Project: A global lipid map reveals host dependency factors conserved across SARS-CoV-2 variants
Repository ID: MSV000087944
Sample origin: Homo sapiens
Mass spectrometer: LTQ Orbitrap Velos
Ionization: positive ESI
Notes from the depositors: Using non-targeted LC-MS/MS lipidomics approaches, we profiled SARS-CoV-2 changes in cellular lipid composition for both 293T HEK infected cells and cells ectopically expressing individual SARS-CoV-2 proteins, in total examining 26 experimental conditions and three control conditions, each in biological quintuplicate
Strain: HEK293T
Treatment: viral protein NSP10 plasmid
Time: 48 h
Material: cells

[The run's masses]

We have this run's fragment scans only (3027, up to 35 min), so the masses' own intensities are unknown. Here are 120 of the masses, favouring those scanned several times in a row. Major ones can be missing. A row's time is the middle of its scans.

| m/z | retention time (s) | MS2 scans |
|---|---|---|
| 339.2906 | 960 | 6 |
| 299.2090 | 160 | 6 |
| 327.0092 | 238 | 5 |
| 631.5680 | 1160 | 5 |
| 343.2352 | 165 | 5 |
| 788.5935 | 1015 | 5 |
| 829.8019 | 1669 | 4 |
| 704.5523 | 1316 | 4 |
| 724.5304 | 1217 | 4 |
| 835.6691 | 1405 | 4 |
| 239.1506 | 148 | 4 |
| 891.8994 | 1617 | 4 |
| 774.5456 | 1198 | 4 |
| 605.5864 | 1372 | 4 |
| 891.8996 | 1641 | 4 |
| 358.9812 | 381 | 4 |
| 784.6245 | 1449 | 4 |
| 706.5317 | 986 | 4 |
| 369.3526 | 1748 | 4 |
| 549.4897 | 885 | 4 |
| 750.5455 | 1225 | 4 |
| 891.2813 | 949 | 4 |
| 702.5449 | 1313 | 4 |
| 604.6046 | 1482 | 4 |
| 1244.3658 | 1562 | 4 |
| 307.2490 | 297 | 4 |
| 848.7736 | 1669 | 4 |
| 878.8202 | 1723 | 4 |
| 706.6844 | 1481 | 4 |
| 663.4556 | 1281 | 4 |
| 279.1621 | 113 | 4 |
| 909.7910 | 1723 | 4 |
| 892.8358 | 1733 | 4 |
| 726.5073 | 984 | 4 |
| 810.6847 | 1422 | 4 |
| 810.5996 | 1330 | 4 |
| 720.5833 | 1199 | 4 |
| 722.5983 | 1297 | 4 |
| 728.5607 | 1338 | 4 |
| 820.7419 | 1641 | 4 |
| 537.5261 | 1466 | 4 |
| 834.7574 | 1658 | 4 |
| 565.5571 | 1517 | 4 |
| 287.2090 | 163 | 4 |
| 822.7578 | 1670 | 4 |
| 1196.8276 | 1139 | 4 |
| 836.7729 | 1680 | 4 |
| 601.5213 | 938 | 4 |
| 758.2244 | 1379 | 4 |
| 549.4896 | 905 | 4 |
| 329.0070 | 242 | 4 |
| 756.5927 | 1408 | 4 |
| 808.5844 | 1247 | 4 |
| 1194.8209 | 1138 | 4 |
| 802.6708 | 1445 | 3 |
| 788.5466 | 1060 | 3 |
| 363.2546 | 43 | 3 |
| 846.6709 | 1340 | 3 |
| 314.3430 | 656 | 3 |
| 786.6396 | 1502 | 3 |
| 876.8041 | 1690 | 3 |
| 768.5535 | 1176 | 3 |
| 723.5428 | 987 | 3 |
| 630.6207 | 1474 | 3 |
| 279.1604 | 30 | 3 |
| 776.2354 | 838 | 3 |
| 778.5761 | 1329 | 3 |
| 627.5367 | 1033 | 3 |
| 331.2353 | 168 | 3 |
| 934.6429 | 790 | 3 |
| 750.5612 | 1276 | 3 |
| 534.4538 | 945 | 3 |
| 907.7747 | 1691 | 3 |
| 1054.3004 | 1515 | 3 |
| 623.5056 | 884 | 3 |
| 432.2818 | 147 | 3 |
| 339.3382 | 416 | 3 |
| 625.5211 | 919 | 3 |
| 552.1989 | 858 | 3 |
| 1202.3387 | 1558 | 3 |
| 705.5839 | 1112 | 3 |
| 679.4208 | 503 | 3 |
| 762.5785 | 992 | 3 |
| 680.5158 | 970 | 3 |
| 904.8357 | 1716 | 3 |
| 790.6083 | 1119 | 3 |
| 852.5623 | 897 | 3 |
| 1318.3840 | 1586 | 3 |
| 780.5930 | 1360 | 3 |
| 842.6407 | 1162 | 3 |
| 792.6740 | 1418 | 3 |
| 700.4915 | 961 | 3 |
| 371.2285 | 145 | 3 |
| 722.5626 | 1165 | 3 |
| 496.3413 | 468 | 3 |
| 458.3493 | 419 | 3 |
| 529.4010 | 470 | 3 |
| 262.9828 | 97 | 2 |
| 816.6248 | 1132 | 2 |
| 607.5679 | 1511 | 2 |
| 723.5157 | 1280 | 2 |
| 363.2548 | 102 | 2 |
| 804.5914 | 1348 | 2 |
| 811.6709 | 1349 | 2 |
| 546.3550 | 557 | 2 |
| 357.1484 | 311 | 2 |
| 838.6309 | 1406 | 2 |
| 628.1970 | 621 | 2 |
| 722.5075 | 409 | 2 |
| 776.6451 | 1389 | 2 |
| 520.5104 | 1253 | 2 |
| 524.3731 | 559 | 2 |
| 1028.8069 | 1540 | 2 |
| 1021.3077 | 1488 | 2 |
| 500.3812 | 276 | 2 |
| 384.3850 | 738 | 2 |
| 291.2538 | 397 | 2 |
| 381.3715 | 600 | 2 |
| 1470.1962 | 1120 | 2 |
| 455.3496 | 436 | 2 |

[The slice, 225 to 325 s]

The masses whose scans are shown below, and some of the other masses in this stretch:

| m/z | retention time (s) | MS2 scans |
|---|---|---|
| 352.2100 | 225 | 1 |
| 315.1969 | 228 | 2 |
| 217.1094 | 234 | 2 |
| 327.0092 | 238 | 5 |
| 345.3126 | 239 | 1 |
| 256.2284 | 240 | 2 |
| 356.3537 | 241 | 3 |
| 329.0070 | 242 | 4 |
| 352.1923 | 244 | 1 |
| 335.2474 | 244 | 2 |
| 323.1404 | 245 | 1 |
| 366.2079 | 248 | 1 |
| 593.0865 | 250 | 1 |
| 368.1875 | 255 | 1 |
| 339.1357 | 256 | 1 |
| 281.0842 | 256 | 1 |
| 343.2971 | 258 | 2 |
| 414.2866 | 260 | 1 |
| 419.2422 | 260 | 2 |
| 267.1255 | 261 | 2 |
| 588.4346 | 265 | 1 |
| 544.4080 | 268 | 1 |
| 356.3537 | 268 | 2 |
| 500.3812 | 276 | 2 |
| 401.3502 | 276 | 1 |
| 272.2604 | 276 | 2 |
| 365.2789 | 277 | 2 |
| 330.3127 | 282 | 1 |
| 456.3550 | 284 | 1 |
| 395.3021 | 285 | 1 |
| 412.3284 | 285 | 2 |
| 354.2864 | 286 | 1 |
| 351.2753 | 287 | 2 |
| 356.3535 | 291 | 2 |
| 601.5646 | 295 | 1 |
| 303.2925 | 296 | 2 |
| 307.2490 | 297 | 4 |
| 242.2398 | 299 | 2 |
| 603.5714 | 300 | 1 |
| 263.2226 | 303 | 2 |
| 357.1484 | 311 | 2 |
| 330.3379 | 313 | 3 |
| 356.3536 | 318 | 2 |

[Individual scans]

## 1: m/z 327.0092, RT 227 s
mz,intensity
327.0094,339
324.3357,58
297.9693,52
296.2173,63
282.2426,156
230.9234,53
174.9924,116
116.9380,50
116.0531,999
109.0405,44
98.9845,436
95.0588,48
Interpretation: Ion formula probably C9H19Cl3O4P+. A better scan would help confirm this.

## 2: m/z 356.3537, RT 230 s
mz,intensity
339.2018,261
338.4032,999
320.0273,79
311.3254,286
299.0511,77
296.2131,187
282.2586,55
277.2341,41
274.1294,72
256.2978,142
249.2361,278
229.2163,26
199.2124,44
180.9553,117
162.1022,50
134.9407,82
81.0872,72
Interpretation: Ion formula C22H46NO2+; adduct and structure open. Some main peaks are unassigned, so the spectrum may be mixed.

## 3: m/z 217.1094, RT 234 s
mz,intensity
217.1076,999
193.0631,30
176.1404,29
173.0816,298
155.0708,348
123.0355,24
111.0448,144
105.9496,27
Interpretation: Low-mass fragments fit 173.0816 C8H13O4+, 155.0708 C8H11O3+, 111.0448 C6H7O2+.

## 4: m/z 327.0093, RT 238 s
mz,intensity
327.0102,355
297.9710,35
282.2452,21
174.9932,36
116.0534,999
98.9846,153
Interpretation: Ion formula probably C9H19Cl3O4P+. A better scan would help confirm this. Some main peaks are unassigned, so the spectrum may be mixed.

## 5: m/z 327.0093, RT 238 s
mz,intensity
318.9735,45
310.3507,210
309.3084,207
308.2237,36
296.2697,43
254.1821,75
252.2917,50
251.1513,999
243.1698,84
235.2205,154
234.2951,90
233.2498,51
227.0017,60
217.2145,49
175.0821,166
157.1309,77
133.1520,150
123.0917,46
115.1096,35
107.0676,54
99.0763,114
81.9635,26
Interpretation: Ion formula probably C9H19Cl3O4P+. A better scan would help confirm this. Some main peaks are unassigned, so the spectrum may be mixed.

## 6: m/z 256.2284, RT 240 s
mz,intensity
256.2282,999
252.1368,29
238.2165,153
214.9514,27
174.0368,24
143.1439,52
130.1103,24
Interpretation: Ion formula probably C15H30NO2+. A better scan would help confirm this. Confidence 0.77.
Peak assignments:
  143.1439 = C9H19O+ (loss of C6H11NO)
  238.2165 = C15H28NO+ (loss of H2O)
  256.2282 = C15H30NO2+ (precursor)

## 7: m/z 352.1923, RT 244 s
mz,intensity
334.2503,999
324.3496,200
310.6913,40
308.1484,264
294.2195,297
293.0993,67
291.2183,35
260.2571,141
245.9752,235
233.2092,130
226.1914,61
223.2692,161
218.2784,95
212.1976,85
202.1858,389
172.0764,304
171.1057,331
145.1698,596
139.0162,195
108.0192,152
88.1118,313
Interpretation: Low-mass fragments fit 108.0192 C4H2N3O+, 88.1118 C5H14N+.

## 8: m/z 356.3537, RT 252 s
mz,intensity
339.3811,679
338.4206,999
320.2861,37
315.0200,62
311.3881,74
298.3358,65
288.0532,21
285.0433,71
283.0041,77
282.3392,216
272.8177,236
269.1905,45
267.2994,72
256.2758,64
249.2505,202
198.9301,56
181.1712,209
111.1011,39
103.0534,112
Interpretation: Ion formula probably C22H46NO2+. Some main peaks are unassigned, so the spectrum may be mixed.

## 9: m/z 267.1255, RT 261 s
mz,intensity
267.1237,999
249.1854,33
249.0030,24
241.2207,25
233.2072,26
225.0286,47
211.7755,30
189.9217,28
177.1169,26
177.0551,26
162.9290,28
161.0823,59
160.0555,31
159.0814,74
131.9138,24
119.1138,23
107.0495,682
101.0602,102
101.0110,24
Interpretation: Low-mass fragments fit 107.0495 C7H7O+, 101.0602 C5H9O2+.

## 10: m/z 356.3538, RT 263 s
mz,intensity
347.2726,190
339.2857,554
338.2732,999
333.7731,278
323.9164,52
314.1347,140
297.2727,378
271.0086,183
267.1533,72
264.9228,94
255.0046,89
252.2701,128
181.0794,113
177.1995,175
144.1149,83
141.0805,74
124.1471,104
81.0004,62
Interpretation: Ion formula probably C22H46NO2+. Some main peaks are unassigned, so the spectrum may be mixed.

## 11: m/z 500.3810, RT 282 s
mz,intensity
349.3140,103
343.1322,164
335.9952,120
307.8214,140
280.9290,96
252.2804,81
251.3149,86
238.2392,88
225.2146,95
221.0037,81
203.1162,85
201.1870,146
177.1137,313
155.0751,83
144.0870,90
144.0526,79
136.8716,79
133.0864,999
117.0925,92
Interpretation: C24H54NO9+; most likely C24H50O9 as [M+NH4]+. No structure assigned. A better scan would help confirm this. Confidence 0.92.
Ranked candidates for C24H50O9 [M+NH4]+:
  CCCCCCCCOCCOCCOCCOCCOCCOCCOCCOCCO (0.42)
  CCCCC(CC)COCCOCCOCCOCCOCCOCCOCCOCCO (0.08)
  other (0.50)
Peak assignments:
  133.0864 = C6H13O3+
  177.1137 = C8H17O4+

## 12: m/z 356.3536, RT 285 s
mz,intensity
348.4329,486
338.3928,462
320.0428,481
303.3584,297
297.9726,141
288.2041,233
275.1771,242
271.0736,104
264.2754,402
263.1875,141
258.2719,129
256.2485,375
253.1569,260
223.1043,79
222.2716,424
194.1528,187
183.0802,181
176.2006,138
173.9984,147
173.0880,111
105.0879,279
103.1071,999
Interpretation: Ion formula probably C22H46NO2+. Some main peaks are unassigned, so the spectrum may be mixed.

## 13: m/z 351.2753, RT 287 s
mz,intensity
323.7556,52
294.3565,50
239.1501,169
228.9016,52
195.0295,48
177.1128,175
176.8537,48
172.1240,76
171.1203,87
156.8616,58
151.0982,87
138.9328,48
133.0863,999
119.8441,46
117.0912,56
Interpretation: Ion formula probably C18H39O6+. A better scan would help confirm this. Confidence 0.73.
Ranked candidates for C18H38O6 [M+H]+:
  3,6,9,12,15-Pentaoxatricosan-1-ol, CCCCCCCCOCCOCCOCCOCCOCCO (0.29)
  CCCCC(CCC)OCCOCCOCCOCCOCCO (0.04)
  other (0.67)
Peak assignments:
  117.0912 = C6H13O2+
  133.0863 = C6H13O3+
  177.1128 = C8H17O4+ (loss of C10H22O2)
  239.1501 = C10H23O6+ (loss of C8H16)

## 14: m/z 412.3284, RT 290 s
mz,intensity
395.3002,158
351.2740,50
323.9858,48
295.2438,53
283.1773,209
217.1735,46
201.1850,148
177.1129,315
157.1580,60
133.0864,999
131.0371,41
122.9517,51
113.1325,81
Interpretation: [M+NH4]+ of C20H42O7; best candidate, uncertain: CCCCCCCCOCCOCCOCCOCCOCCOCCO. Confidence 0.53.
Ranked candidates for C20H42O7 [M+NH4]+:
  CCCCCCCCOCCOCCOCCOCCOCCOCCO (0.53)
  other (0.47)
Peak assignments:
  113.1325 = C8H17+
  133.0864 = C6H13O3+
  177.1129 = C8H17O4+
  201.1850 = C12H25O2+
  283.1773 = C12H27O7+ (loss of C8H19N)
  351.2740 = C18H39O6+ (loss of C2H7NO)
  395.3002 = C20H43O7+ (loss of NH3)

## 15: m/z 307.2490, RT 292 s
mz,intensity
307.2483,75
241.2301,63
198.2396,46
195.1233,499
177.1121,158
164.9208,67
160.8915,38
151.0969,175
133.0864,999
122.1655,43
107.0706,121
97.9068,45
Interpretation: [M+H]+ of C16H34O5, probably CCCCCCCCOCCOCCOCCOCCO. Confidence 0.81.
Ranked candidates for C16H34O5 [M+H]+:
  CCCCCCCCOCCOCCOCCOCCO (0.81)
  other (0.19)
Peak assignments:
  107.0706 = C4H11O3+ (piece *OCCOCCO)
  133.0864 = C6H13O3+ (piece *CCOCCOCCO)
  151.0969 = C6H15O4+ (piece *OCCOCCOCCO)
  177.1121 = C8H17O4+ (piece *CCOCCOCCOCCO)
  195.1233 = C8H19O5+ (piece *OCCOCCOCCOCCO)
  307.2483 = C16H35O5+ (precursor)

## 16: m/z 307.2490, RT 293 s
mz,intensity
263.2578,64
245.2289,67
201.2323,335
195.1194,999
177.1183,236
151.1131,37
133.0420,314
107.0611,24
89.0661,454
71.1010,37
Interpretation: Ion formula probably C16H35O5+. Some main peaks are unassigned, so the spectrum may be mixed.

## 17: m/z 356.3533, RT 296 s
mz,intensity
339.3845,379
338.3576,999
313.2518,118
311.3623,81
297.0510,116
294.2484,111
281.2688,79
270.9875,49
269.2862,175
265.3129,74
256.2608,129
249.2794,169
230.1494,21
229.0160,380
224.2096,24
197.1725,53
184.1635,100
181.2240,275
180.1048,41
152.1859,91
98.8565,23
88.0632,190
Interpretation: Ion formula C22H46NO2+; adduct and structure open. Some main peaks are unassigned, so the spectrum may be mixed.

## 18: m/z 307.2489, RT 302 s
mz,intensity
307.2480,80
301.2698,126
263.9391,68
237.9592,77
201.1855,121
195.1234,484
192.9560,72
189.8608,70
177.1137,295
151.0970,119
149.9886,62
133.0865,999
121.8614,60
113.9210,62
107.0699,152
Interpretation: [M+H]+ of C16H34O5, probably CCCCCCCCOCCOCCOCCOCCO. Confidence 0.81.
Ranked candidates for C16H34O5 [M+H]+:
  CCCCCCCCOCCOCCOCCOCCO (0.81)
  other (0.19)
Peak assignments:
  107.0699 = C4H11O3+ (piece *OCCOCCO)
  133.0865 = C6H13O3+ (piece *CCOCCOCCO)
  151.0970 = C6H15O4+ (piece *OCCOCCOCCO)
  177.1137 = C8H17O4+ (piece *CCOCCOCCOCCO)
  195.1234 = C8H19O5+ (piece *OCCOCCOCCOCCO)
  201.1855 = C12H25O2+ (piece *CCOCCOCCCCCCCC)
  307.2480 = C16H35O5+ (precursor)

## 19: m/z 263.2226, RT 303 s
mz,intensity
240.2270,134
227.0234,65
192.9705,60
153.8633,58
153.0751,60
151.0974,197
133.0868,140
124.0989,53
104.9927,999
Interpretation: Ion formula C14H31O4+; adduct and structure open. A better scan would help confirm this. Some main peaks are unassigned, so the spectrum may be mixed.

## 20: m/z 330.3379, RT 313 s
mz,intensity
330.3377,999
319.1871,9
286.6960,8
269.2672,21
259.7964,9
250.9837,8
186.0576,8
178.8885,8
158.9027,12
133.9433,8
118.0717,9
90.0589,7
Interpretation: Ion formula probably C20H44NO2+.

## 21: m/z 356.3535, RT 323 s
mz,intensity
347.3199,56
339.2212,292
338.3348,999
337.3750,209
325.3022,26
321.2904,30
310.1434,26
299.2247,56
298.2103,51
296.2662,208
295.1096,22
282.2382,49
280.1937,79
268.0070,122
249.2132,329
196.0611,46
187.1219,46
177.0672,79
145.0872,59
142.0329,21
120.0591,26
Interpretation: Ion formula C22H46NO2+; adduct and structure open. Some main peaks are unassigned, so the spectrum may be mixed.

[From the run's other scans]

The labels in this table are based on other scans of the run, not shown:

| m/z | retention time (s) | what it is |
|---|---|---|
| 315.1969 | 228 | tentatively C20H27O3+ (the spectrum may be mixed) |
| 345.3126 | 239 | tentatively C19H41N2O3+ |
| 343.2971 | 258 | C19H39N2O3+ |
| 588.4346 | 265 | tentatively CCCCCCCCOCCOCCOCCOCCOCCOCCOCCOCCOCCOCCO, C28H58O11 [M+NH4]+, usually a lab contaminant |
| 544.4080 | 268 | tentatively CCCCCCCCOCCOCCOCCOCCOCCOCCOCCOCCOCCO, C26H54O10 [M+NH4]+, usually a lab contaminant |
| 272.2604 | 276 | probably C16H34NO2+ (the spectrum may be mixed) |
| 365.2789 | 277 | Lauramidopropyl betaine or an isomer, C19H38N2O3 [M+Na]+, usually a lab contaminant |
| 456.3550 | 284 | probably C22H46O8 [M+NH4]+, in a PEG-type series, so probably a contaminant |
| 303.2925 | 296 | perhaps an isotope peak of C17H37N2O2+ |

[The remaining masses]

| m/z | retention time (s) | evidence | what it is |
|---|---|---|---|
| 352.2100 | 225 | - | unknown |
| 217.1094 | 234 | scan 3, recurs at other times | unknown (perhaps background, or a peak's tail) |
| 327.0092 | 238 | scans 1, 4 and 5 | tentatively C9H19Cl3O4P+ |
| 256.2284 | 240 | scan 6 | tentatively C15H30NO2+ |
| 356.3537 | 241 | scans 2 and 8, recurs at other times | probably C22H46NO2+ (the spectrum may be mixed) (perhaps background, or a peak's tail) |
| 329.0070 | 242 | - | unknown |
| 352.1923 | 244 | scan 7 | unknown |
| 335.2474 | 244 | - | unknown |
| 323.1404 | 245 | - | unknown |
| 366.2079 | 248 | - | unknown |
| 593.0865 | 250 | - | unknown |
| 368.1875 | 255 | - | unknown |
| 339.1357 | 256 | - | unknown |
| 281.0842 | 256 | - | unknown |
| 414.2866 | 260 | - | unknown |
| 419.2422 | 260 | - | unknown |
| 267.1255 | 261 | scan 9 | unknown |
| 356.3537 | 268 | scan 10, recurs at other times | tentatively C22H46NO2+ (the spectrum may be mixed) (perhaps background, or a peak's tail) |
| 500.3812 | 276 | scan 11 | probably C24H50O9 [M+NH4]+, in a PEG-type series, so probably a contaminant |
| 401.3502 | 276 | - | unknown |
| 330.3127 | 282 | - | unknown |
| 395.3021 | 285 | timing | probably [M+H]+ of the molecule that gives 412.3284 (tentatively CCCCCCCCOCCOCCOCCOCCOCCOCCO), usually a lab contaminant |
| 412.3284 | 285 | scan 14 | tentatively CCCCCCCCOCCOCCOCCOCCOCCOCCO, C20H42O7 [M+NH4]+, usually a lab contaminant |
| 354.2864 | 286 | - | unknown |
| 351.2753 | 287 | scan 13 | tentatively C18H39O6+ |
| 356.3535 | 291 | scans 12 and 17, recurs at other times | tentatively C22H46NO2+ (the spectrum may be mixed) (perhaps background, or a peak's tail) |
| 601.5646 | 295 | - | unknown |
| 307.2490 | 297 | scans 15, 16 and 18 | likely CCCCCCCCOCCOCCOCCOCCO, C16H34O5 [M+H]+, usually a lab contaminant |
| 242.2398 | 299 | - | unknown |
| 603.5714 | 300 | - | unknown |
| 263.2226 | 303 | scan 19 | probably C14H31O4+ (the spectrum may be mixed) |
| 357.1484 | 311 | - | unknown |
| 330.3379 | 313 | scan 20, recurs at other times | tentatively C20H44NO2+ (perhaps background, or a peak's tail) |
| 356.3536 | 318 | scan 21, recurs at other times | probably C22H46NO2+ (the spectrum may be mixed) (perhaps background, or a peak's tail) |

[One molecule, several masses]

- At 285 s, 2 masses probably come from one molecule, tentatively CCCCCCCCOCCOCCOCCOCCOCCOCCO (C20H42O7), usually a lab contaminant: 412.3284 [M+NH4]+ and 395.3021 [M+H]+.